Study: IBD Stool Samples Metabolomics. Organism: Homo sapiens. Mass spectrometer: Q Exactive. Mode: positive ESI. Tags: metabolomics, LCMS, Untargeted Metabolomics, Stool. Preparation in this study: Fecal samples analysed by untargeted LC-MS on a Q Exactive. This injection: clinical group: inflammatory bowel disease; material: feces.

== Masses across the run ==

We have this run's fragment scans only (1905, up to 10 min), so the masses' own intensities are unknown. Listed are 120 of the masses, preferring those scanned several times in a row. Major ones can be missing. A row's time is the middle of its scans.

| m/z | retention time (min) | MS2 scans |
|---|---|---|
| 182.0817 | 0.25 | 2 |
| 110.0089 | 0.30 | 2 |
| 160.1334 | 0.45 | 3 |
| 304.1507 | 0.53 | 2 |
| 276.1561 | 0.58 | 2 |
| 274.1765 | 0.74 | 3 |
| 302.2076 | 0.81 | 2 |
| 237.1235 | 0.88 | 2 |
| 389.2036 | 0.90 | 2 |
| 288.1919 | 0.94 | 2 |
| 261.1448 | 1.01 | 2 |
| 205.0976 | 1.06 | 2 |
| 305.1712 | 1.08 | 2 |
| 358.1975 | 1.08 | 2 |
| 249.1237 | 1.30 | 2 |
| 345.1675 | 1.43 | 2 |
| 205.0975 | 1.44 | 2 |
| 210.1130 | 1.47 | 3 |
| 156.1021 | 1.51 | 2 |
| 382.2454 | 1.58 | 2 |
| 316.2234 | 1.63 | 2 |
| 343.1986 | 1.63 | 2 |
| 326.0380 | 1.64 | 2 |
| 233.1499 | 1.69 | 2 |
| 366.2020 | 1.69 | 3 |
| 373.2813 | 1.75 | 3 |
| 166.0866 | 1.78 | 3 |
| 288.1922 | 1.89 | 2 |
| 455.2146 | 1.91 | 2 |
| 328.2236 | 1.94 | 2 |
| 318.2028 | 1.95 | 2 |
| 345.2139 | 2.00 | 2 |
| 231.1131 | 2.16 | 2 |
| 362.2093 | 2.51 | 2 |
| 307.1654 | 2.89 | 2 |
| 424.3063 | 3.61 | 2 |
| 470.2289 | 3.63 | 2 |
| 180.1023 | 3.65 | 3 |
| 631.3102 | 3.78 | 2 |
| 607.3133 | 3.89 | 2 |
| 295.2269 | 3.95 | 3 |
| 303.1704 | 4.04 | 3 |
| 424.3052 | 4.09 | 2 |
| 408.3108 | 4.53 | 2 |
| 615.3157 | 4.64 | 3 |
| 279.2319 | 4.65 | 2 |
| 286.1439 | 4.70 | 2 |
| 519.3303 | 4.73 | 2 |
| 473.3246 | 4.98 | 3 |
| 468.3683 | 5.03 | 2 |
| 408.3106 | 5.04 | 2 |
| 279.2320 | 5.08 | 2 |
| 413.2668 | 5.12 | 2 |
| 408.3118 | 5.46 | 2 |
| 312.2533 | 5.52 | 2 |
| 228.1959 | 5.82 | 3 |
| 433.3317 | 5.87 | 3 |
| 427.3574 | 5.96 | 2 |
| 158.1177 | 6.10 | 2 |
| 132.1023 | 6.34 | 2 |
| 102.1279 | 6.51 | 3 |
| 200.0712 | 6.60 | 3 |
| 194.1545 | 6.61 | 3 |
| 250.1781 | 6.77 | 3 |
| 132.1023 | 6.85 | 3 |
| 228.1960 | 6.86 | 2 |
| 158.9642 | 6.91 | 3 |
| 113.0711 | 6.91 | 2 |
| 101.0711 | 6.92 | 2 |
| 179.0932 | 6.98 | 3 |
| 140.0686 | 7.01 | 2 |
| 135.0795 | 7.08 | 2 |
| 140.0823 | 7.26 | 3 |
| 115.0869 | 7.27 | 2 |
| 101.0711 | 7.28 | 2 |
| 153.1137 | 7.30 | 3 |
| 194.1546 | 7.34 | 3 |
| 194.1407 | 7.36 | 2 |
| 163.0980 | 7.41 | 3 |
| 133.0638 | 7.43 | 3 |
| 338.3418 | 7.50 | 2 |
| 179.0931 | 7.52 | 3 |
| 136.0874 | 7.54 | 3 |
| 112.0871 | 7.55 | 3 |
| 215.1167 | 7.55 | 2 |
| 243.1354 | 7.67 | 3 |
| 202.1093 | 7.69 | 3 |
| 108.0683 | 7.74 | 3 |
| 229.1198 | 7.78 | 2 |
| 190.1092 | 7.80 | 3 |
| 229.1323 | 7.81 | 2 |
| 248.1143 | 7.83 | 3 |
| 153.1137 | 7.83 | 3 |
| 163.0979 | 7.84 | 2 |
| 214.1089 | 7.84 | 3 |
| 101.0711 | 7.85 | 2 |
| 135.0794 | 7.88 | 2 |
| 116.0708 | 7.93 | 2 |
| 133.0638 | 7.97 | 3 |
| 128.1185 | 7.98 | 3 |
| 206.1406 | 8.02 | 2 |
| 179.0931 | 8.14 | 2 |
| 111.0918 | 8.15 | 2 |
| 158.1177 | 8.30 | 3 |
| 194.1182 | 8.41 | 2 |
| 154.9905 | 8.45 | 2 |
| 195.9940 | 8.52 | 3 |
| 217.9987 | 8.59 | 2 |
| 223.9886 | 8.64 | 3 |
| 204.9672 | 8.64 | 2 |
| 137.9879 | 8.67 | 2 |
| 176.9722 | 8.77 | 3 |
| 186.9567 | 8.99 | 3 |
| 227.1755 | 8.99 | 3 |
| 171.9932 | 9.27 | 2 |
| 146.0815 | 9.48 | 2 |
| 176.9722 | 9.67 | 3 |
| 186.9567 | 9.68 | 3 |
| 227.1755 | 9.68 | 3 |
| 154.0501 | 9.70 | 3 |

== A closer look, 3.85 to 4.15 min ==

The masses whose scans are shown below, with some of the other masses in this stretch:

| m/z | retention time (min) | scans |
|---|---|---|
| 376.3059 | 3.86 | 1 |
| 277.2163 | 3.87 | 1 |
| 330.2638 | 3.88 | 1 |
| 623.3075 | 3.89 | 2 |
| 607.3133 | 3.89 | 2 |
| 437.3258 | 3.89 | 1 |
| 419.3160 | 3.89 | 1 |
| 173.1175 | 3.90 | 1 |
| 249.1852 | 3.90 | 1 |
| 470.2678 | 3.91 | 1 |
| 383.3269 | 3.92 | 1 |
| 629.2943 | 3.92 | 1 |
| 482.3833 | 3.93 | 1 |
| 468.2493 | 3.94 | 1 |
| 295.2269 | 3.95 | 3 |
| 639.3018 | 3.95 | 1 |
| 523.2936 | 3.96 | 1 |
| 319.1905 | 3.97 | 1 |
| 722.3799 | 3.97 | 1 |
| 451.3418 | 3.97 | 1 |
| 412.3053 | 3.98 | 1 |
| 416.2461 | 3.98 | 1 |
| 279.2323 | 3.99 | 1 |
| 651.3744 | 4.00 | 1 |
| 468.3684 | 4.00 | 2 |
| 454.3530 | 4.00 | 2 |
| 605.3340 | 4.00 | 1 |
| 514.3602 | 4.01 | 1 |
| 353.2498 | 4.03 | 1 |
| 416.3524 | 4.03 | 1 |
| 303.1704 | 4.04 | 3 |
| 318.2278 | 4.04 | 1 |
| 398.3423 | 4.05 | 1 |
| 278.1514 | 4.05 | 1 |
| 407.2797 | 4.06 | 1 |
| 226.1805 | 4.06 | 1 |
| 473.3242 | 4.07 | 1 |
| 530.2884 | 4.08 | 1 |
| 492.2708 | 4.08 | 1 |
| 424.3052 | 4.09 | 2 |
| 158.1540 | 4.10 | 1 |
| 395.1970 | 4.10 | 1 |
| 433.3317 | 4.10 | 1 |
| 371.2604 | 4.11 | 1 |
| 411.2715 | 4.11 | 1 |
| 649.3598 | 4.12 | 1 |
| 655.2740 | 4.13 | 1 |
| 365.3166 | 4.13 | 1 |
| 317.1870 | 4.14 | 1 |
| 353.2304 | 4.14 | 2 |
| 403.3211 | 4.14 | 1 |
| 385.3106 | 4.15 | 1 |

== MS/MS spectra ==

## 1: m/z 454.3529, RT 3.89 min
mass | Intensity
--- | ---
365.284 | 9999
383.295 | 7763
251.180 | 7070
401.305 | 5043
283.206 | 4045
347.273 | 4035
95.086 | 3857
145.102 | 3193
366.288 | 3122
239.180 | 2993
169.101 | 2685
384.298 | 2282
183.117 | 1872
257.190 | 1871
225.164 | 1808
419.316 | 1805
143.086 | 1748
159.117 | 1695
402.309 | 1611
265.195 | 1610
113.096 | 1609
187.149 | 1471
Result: C26H48NO5+; most likely C26H44O5 as [M+NH4]+. No structure assigned. Likely class: Steroids and steroid derivatives.
Peak assignments: 95.086: C7H11+; 113.096: C7H13O+; 143.086: C11H11+; 145.102: C11H13+; 159.117: C12H15+; 169.101: C13H13+; 183.117: C14H15+; 187.149: C14H19+; 225.164: C17H21+; 239.180: C18H23+; 365.284: C26H37O+; 383.295: C26H39O2+; 401.305: C26H41O3+ (loss of 2 H2O + NH3); 419.316: C26H43O4+ (loss of H2O + NH3)

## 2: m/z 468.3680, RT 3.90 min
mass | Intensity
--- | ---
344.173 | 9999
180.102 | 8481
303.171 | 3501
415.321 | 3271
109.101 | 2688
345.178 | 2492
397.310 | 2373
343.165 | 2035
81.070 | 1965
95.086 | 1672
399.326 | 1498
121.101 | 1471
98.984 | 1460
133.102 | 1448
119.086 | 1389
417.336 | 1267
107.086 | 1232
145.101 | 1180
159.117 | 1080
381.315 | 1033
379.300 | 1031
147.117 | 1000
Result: Ion formula probably C27H50NO5+. Likely class: Steroids and steroid derivatives.
Peak assignments: 81.070: C6H9+; 95.086: C7H11+; 107.086: C8H11+; 109.101: C8H13+; 119.086: C9H11+; 121.101: C9H13+; 133.102: C10H13+; 145.101: C11H13+; 147.117: C11H15+; 159.117: C12H15+; 180.102: C10H14NO2+; 379.300: C27H39O+; 397.310: C27H41O2+; 415.321: C27H43O3+ (loss of 2 H2O + NH3)

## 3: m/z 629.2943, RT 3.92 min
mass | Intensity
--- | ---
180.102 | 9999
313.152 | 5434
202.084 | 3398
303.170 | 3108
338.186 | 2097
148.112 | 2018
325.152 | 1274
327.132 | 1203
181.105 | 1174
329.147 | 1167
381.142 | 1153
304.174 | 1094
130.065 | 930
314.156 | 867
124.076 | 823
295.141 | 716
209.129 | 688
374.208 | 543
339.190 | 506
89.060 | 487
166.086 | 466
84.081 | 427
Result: C33H42N4NaO7+; most likely C33H42N4O7 as [M+Na]+. No structure assigned.
Peak assignments: 84.081: C5H10N+; 124.076: C7H10NO+; 130.065: C9H8N+; 148.112: C10H14N+; 166.086: C9H12NO2+; 180.102: C10H14NO2+; 202.084: C10H13NNaO2+; 209.129: C11H17N2O2+; 303.170: C17H23N2O3+; 327.132: C16H20N2NaO4+; 338.186: C20H24N3O2+; 374.208: C20H28N3O4+

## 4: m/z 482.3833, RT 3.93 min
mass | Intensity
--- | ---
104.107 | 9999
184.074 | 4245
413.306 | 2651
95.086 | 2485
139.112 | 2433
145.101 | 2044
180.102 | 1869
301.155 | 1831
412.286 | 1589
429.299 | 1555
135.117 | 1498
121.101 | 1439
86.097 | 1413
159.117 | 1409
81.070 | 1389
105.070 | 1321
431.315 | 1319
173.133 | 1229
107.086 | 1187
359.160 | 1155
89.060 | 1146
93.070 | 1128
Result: Low-mass fragments fit 173.133 C13H17+, 159.117 C12H15+, 145.101 C11H13+, 139.112 C9H15O+, 135.117 C10H15+, 121.101 C9H13+, 107.086 C8H11+, 105.070 C8H9+, 104.107 C5H14NO+, 95.086 C7H11+, 93.070 C7H9+, 89.060 C4H9O2+, 86.097 C5H12N+, 81.070 C6H9+. Possible markers: 104.107 (choline).

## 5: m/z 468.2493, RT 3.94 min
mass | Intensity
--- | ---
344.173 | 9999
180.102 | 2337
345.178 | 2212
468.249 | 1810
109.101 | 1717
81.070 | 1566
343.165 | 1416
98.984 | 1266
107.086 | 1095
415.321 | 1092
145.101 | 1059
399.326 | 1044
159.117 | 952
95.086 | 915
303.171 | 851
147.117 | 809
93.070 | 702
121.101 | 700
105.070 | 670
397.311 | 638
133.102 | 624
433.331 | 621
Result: Ion formula probably C26H34N3O5+. Possibly formed in the source.
Peak assignments: 81.070: C6H9+; 93.070: C7H9+; 95.086: C7H11+; 105.070: C8H9+; 107.086: C8H11+; 109.101: C8H13+; 121.101: C9H13+; 133.102: C10H13+; 145.101: C11H13+; 147.117: C11H15+; 159.117: C12H15+; 180.102: C10H14NO2+; 303.171: C17H23N2O3+; 343.165: C19H23N2O4+; 344.173: C19H24N2O4+•; 468.249: precursor

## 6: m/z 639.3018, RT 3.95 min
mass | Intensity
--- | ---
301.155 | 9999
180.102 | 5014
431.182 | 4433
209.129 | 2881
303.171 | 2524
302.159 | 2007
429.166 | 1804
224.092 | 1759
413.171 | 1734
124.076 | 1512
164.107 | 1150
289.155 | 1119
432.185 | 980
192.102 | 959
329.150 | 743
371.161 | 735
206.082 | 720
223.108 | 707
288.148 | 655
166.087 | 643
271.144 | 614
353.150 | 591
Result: Low-mass fragments fit 166.087 C9H12NO2+, 164.107 C10H14NO+, 124.076 C7H10NO+.

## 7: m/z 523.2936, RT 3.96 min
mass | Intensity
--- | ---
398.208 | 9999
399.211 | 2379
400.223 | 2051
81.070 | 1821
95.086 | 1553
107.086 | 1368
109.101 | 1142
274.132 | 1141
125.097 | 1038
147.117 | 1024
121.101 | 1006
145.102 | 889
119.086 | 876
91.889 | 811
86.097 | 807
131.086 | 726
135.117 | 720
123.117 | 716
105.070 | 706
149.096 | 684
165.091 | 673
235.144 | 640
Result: Low-mass fragments fit 149.096 C10H13O+, 147.117 C11H15+, 145.102 C11H13+, 135.117 C10H15+, 131.086 C10H11+, 125.097 C8H13O+, 123.117 C9H15+, 121.101 C9H13+, 119.086 C9H11+, 109.101 C8H13+, 107.086 C8H11+, 105.070 C8H9+, 95.086 C7H11+, 86.097 C5H12N+, 81.070 C6H9+.

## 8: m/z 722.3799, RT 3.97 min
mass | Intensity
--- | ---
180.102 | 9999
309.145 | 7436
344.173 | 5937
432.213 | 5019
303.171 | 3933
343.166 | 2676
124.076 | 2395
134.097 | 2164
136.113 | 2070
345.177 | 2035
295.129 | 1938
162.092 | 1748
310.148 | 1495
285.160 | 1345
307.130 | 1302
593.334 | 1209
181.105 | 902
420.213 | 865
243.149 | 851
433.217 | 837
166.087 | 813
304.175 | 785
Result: Low-mass fragments fit 136.113 C9H14N+, 134.097 C9H12N+, 124.076 C7H10NO+.

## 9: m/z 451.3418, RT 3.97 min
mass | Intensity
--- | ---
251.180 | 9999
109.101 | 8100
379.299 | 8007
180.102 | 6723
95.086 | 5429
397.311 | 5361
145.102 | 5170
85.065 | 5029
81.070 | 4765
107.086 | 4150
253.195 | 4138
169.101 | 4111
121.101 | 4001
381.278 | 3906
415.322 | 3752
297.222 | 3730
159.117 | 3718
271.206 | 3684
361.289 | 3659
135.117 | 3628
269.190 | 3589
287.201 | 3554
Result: C27H47O5+; most likely C27H46O5 as [M+H]+. No structure assigned. Likely class: Steroids and steroid derivatives.
Peak assignments: 81.070: C6H9+; 85.065: C5H9O+; 95.086: C7H11+; 107.086: C8H11+; 109.101: C8H13+; 121.101: C9H13+; 135.117: C10H15+; 145.102: C11H13+; 159.117: C12H15+; 169.101: C13H13+; 361.289: C27H37+; 379.299: C27H39O+; 381.278: C26H37O2+; 397.311: C27H41O2+ (loss of 3 H2O); 415.322: C27H43O3+ (loss of 2 H2O)

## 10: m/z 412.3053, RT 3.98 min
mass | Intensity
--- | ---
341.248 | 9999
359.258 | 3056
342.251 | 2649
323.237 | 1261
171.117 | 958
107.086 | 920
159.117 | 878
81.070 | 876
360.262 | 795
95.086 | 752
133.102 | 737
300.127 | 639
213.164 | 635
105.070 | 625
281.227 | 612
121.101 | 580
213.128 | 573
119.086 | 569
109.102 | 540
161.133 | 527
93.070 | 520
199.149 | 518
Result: Tentatively Norcholic acid, CC(CC(=O)O)C1CCC2C3C(O)CC4CC(O)CCC4(C)C3CC(O)C12C (C23H38O5, [M+NH4]+). Likely class: Steroids and steroid derivatives.
Candidates for C23H38O5 [M+NH4]+, with the chance of each: Norcholic acid, CC(CC(=O)O)C1CCC2C3C(O)CC4CC(O)CCC4(C)C3CC(O)C12C (53%); CC(CCC(=O)O)C1CCC2C1C(O)CC1C2C(O)CC2CC(O)CCC21C (8%); CC(CCC(=O)O)C1CCC2C3C(O)CC4CC(O)CCC4C3CC(O)C12C (5%); Noravicholic acid, CC(CC(=O)O)C1C(O)CC2C3C(O)CC4CC(O)CCC4(C)C3CCC21C (4%); CC(CCC(=O)O)C1C(O)CC2C1CCC1C2C(O)CC2CC(O)CCC21C (4%); other (26%)
Peak assignments: 81.070: C6H9+; 93.070: C7H9+; 95.086: C7H11+; 105.070: C8H9+; 107.086: C8H11+; 109.102: C8H13+; 119.086: C9H11+; 121.101: C9H13+; 133.102: C10H13+; 159.117: C12H15+; 161.133: C12H17+; 171.117: C13H15+; 199.149: C15H19+; 213.128: C15H17O+; 213.164: C16H21+; 281.227: C21H29+; 323.237: C23H31O+; 341.248: C23H33O2+; 359.258: C23H35O3+ (loss of 2 H2O + NH3)

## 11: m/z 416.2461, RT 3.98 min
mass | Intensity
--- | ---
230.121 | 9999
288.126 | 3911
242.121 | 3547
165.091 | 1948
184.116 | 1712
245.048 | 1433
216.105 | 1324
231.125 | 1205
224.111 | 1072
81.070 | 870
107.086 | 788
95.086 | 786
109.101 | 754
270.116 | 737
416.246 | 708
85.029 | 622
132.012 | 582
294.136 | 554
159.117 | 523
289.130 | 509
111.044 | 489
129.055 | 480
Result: Ranked ion formulas (unconfirmed): C21H38NO5S+, score 0.50. Top candidate: [M+H]+ of C21H37NO5S. Under C21H38NO5S+: assigned ions: 288.126 C13H22NO4S+, 270.116 C13H20NO3S+, 245.048 C10H13O5S+, 242.121 C12H20NO2S+, 230.121 C11H20NO2S+, 224.111 C12H18NOS+, 216.105 C10H18NO2S+, 184.116 C10H18NS+, 165.091 C10H13O2+, 159.117 C12H15+, 132.012 C4H6NO2S+, 129.055 C6H9O3+, 111.044 C6H7O2+, 109.101 C8H13+, 107.086 C8H11+, 95.086 C7H11+, 85.029 C4H5O2+, 81.070 C6H9+.

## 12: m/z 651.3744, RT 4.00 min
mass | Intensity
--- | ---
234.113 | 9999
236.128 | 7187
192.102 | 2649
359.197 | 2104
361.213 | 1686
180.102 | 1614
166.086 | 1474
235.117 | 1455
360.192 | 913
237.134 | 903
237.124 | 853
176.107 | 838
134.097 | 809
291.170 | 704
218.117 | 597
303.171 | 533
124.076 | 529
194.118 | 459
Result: Ion formula probably C33H56NaO11+. This ion alone may not settle the call. Much of the strong signal is not assigned to this ion.

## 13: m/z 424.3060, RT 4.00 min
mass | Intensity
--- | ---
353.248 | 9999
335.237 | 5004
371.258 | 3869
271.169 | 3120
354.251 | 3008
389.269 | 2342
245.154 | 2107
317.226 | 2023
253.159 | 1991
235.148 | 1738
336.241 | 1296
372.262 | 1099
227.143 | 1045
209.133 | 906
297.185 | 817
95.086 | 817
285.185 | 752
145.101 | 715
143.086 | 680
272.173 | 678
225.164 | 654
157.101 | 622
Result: Tentatively 7-Ketodeoxycholic acid, CC(CCC(=O)O)C1CCC2C3C(=O)CC4CC(O)CCC4(C)C3CC(O)C12C (C24H38O5, [M+NH4]+). Likely class: Steroids and steroid derivatives.
Candidates for C24H38O5 [M+NH4]+, with the chance of each: 7-Ketodeoxycholic acid, CC(CCC(=O)O)C1CCC2C3C(=O)CC4CC(O)CCC4(C)C3CC(O)C12C (67%); other (33%)
Peak assignments: 95.086: C7H11+; 143.086: C11H11+; 145.101: C11H13+; 157.101: C12H13+; 209.133: C16H17+; 225.164: C17H21+; 227.143: C16H19O+; 335.237: C24H31O+; 353.248: C24H33O2+; 371.258: C24H35O3+ (loss of 2 H2O + NH3); 389.269: C24H37O4+ (loss of H2O + NH3)

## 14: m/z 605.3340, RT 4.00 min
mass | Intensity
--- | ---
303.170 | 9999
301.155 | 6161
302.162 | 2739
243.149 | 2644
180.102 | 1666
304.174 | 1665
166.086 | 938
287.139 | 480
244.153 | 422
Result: C34H45N4O6+; most likely C17H22N2O3 as [2M+H]+. No structure assigned. This ion alone may not settle the call.
Peak assignments: 166.086: C9H12NO2+; 180.102: C10H14NO2+; 243.149: C15H19N2O+; 287.139: C16H19N2O3+; 301.155: C17H21N2O3+; 302.162: C17H22N2O3+•; 303.170: C17H23N2O3+

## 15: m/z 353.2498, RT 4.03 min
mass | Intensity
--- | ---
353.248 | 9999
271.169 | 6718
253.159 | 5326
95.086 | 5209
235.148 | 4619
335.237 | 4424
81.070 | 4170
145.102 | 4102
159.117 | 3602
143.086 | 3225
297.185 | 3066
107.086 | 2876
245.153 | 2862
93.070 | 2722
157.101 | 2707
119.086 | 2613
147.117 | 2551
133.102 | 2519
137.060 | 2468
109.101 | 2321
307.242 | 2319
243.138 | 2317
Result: Low-mass fragments fit 147.117 C11H15+, 145.102 C11H13+, 143.086 C11H11+, 137.060 C8H9O2+, 133.102 C10H13+, 119.086 C9H11+, 109.101 C8H13+, 107.086 C8H11+, 95.086 C7H11+, 93.070 C7H9+, 81.070 C6H9+.

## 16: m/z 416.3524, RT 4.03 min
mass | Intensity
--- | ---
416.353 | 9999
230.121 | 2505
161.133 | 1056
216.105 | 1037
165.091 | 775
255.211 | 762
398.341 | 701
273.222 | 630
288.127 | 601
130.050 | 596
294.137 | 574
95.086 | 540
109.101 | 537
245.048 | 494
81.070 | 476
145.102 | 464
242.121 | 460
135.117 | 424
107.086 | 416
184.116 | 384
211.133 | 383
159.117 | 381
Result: Tentatively Tomatidine, CC1CCC2(NC1)OC1CC3C4CCC5CC(O)CCC5(C)C4CCC3(C)C1C2C (C27H45NO2, [M+H]+). Likely class: Steroids and steroid derivatives.
Candidates for C27H45NO2 [M+H]+, with the chance of each: Tomatidine, CC1CCC2(NC1)OC1CC3C4CCC5CC(O)CCC5(C)C4CCC3(C)C1C2C (66%); CC1=C(CCC(C)CN)OC2CC3C4CCC5CC(O)CCC5(C)C4CCC3(C)C12 (4%); COC1CCC2C(CCC3C2CCC2(C)C3CC3OC4(CCC(C)CN4)C(C)C32)C1 (3%); other (27%)
Peak assignments: 81.070: C6H9+; 95.086: C7H11+; 107.086: C8H11+; 109.101: C8H13+; 135.117: C10H15+; 145.102: C11H13+; 159.117: C12H15+; 161.133: C12H17+; 165.091: C10H13O2+; 255.211: C19H27+; 273.222: C19H29O+; 398.341: C27H44NO+ (loss of H2O); 416.353: precursor

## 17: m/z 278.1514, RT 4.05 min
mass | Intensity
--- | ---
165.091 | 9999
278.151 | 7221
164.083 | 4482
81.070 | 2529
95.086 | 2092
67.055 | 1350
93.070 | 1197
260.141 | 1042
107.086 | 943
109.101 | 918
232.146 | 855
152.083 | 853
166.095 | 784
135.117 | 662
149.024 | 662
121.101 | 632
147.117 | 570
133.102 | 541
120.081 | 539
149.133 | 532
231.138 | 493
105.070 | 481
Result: Precursor loses H2O to 260.141. Ranked ion formulas (unconfirmed): C12H25NO4P+, score 0.63. Top candidate: [M+H]+ of C12H24NO4P. Under C12H25NO4P+: peaks explained: 260.141 C12H23NO3P+, 149.133 C11H17+, 147.117 C11H15+, 135.117 C10H15+, 133.102 C10H13+, 121.101 C9H13+, 120.081 C8H10N+, 109.101 C8H13+, 107.086 C8H11+, 105.070 C8H9+, 95.086 C7H11+, 93.070 C7H9+, 81.070 C6H9+, 67.055 C5H7+.

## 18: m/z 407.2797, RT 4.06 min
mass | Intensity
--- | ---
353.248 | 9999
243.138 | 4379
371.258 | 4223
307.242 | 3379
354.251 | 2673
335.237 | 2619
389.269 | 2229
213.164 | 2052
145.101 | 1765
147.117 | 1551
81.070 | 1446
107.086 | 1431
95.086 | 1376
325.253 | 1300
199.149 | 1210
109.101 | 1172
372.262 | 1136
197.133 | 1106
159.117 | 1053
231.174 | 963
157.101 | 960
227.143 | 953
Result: Elutes with scan 13, and the two masses fit one molecule, C24H38O5, as [M+NH4]+ there and [M+H]+ here. Without that clue: C24H38O5, seen as [M+H]+. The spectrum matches 3-alpha-7-beta-12-keto, CC(CCC(=O)O)C1CCC2C3C(O)CC4CC(O)CCC4(C)C3CC(=O)C12C (MSI level 2). Isomers are not excluded. Compound class: Lipids and lipid-like molecules > Steroids and steroid derivatives.
Peak assignments: 81.070: C6H9+; 95.086: C7H11+; 107.086: C8H11+; 109.101: C8H13+; 145.101: C11H13+; 147.117: C11H15+; 157.101: C12H13+; 159.117: C12H15+; 197.133: C15H17+; 199.149: C15H19+; 213.164: C16H21+; 231.174: C16H23O+; 307.242: C23H31+; 325.253: C23H33O+; 335.237: C24H31O+; 353.248: C24H33O2+ (loss of 3 H2O); 371.258: C24H35O3+ (loss of 2 H2O); 389.269: C24H37O4+ (loss of H2O)

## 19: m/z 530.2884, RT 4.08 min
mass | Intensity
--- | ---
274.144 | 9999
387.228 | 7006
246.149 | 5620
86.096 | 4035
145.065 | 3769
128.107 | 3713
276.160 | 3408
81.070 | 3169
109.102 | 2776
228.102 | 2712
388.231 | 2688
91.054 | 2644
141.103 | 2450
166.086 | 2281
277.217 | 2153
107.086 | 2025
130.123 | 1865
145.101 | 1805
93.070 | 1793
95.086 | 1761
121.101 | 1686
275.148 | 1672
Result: Low-mass fragments fit 145.101 C11H13+, 141.103 C7H13N2O+, 130.123 C7H16NO+, 128.107 C7H14NO+, 121.101 C9H13+, 109.102 C8H13+, 107.086 C8H11+, 95.086 C7H11+, 93.070 C7H9+, 91.054 C7H7+, 86.096 C5H12N+, 81.070 C6H9+. Possible markers: 91.054 (benzyl or tropylium), 86.096 (leucine or isoleucine immonium).

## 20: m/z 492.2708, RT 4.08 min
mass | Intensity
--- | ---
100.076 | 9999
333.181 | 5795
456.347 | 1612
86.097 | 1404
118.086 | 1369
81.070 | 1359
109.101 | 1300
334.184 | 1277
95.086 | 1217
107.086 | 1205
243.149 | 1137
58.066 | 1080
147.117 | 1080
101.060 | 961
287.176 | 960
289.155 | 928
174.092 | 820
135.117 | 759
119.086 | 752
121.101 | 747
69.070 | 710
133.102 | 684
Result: Ion formula probably C25H38N3O7+.
Peak assignments: 58.066: C3H8N+; 69.070: C5H9+; 81.070: C6H9+; 86.097: C5H12N+; 95.086: C7H11+; 100.076: C5H10NO+; 101.060: C5H9O2+; 107.086: C8H11+; 109.101: C8H13+; 118.086: C5H12NO2+; 119.086: C9H11+; 121.101: C9H13+; 133.102: C10H13+; 135.117: C10H15+; 147.117: C11H15+; 174.092: C11H12NO+; 243.149: C15H19N2O+; 287.176: C17H23N2O2+; 289.155: C16H21N2O3+; 333.181: C18H25N2O4+

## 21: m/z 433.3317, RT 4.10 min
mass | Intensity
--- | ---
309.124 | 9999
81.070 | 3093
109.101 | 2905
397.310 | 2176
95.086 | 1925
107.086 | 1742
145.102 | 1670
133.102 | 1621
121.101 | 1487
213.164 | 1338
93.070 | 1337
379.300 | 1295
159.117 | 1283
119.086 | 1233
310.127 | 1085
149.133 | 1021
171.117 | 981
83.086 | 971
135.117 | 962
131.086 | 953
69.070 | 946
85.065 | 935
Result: Ion formula C27H45O4+; adduct and structure open.
Peak assignments: 69.070: C5H9+; 81.070: C6H9+; 83.086: C6H11+; 85.065: C5H9O+; 93.070: C7H9+; 95.086: C7H11+; 107.086: C8H11+; 109.101: C8H13+; 119.086: C9H11+; 121.101: C9H13+; 131.086: C10H11+; 133.102: C10H13+; 135.117: C10H15+; 145.102: C11H13+; 149.133: C11H17+; 159.117: C12H15+; 171.117: C13H15+; 213.164: C16H21+; 379.300: C27H39O+ (loss of 3 H2O); 397.310: C27H41O2+ (loss of 2 H2O)

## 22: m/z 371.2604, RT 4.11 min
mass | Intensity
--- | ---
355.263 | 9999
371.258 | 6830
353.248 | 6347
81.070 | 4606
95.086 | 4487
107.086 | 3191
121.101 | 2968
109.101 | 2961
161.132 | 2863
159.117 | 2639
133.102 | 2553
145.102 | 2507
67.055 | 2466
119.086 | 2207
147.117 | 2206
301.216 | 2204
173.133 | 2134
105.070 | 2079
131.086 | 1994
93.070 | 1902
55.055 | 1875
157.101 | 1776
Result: Ion formula C24H35O3+; adduct and structure open. Likely class: Steroids and steroid derivatives.
Peak assignments: 55.055: C4H7+; 67.055: C5H7+; 81.070: C6H9+; 93.070: C7H9+; 95.086: C7H11+; 105.070: C8H9+; 107.086: C8H11+; 109.101: C8H13+; 119.086: C9H11+; 121.101: C9H13+; 131.086: C10H11+; 133.102: C10H13+; 145.102: C11H13+; 147.117: C11H15+; 157.101: C12H13+; 159.117: C12H15+; 161.132: C12H17+; 173.133: C13H17+; 301.216: C20H29O2+ (loss of C4H6O); 353.248: C24H33O2+ (loss of H2O); 371.258: precursor

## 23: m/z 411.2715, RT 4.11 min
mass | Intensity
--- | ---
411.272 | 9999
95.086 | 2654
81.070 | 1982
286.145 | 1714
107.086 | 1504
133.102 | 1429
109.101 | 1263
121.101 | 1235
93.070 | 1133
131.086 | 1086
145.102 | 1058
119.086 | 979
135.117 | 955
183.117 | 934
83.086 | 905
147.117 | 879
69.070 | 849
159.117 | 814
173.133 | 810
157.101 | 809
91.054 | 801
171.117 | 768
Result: Low-mass fragments fit 173.133 C13H17+, 171.117 C13H15+, 159.117 C12H15+, 157.101 C12H13+, 147.117 C11H15+, 145.102 C11H13+, 135.117 C10H15+, 133.102 C10H13+, 131.086 C10H11+, 121.101 C9H13+, 119.086 C9H11+, 109.101 C8H13+, 107.086 C8H11+, 95.086 C7H11+, 93.070 C7H9+, 91.054 C7H7+, 83.086 C6H11+, 81.070 C6H9+, 69.070 C5H9+. Possible markers: 91.054 (benzyl or tropylium).

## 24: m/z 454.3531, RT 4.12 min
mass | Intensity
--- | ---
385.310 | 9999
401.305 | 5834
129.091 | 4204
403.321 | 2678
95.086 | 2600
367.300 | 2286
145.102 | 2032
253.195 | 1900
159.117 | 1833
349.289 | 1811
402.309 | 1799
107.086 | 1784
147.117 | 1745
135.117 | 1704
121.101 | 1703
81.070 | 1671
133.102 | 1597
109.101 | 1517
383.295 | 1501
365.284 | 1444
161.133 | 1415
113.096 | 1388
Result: Ion formula probably C26H48NO5+.
Peak assignments: 81.070: C6H9+; 95.086: C7H11+; 107.086: C8H11+; 109.101: C8H13+; 113.096: C7H13O+; 121.101: C9H13+; 129.091: C7H13O2+; 133.102: C10H13+; 135.117: C10H15+; 145.102: C11H13+; 147.117: C11H15+; 159.117: C12H15+; 161.133: C12H17+; 365.284: C26H37O+; 383.295: C26H39O2+; 401.305: C26H41O3+ (loss of 2 H2O + NH3)

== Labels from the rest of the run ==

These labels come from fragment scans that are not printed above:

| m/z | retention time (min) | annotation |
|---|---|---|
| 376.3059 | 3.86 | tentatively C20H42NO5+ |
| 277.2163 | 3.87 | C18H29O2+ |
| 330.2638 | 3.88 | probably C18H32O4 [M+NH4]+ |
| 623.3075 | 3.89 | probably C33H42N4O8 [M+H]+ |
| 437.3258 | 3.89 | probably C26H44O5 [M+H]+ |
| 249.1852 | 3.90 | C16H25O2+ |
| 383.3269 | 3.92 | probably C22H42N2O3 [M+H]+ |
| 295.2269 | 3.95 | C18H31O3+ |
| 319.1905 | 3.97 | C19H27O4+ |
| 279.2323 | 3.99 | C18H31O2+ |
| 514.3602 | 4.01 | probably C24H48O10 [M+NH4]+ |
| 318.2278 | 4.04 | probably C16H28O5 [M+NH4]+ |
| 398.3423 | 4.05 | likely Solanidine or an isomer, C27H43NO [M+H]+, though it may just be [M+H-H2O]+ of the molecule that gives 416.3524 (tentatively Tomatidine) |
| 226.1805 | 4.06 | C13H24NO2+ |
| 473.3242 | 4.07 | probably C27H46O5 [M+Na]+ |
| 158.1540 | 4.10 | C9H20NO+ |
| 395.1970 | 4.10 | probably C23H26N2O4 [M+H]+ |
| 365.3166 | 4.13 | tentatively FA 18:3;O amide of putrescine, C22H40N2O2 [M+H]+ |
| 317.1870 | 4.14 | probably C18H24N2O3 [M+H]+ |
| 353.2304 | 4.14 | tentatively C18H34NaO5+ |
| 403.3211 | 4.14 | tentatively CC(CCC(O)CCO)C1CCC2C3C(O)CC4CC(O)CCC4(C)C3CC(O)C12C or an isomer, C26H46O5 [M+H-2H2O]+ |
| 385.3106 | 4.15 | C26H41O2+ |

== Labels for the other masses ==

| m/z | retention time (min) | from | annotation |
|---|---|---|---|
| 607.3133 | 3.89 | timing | probably [M+H]+ of the molecule that gives 629.2943 (C33H42N4O7) |
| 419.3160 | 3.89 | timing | probably [M+H-H2O]+ of the molecule that gives 437.3258 (C26H44O5) |
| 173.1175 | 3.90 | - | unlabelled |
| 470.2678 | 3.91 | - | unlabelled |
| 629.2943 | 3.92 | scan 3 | probably C33H42N4O7 [M+Na]+ |
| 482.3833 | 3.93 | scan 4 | unlabelled |
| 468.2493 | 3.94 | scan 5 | tentatively C26H34N3O5+ |
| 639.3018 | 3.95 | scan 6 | unlabelled |
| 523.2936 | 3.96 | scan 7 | unlabelled |
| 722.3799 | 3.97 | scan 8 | unlabelled |
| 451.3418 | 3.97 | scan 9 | probably C27H46O5 [M+H]+ |
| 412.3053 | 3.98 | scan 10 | tentatively Norcholic acid, C23H38O5 [M+NH4]+ |
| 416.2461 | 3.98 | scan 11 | unlabelled |
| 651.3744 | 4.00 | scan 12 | tentatively C33H56NaO11+ (the spectrum may be mixed) |
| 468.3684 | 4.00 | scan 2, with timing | probably [M+NH4]+ of the molecule that gives 451.3418 (C27H46O5) |
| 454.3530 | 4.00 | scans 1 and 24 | probably C26H44O5 [M+NH4]+ |
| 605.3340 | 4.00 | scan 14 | probably C17H22N2O3 [2M+H]+ |
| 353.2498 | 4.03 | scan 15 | unlabelled |
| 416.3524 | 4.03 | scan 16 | tentatively Tomatidine, C27H45NO2 [M+H]+ |
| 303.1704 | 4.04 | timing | probably [M+H]+ of the molecule that gives 605.3340 (C17H22N2O3) |
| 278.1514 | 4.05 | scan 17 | unlabelled |
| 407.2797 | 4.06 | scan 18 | putatively 3-alpha-7-beta-12-keto, C24H38O5 [M+H]+ |
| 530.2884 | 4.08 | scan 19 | unlabelled |
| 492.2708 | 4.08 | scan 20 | tentatively C25H38N3O7+ |
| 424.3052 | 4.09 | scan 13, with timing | tentatively 7-Ketodeoxycholic acid, C24H38O5 [M+NH4]+, though it may just be [M+NH4]+ of the molecule that gives 407.2797 (putatively 3-alpha-7-beta-12-keto) |
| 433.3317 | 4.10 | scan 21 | C27H45O4+ |
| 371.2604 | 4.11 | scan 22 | C24H35O3+ |
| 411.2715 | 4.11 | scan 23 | unlabelled |
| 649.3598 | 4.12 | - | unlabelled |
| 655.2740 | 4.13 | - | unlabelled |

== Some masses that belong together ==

- At 3.89 min, 2 masses probably come from one molecule, C26H44O5: 437.3258 [M+H]+ and 419.3160 [M+H-H2O]+.
- At 3.92 min, 2 masses probably come from one molecule, C33H42N4O7: 629.2943 [M+Na]+ and 607.3133 [M+H]+.
- At 3.97 min, 2 masses probably come from one molecule, C27H46O5: 451.3418 [M+H]+ and 468.3684 [M+NH4]+.
- At 4.00 min, 2 masses probably come from one molecule, C17H22N2O3: 605.3340 [2M+H]+ and 303.1704 [M+H]+.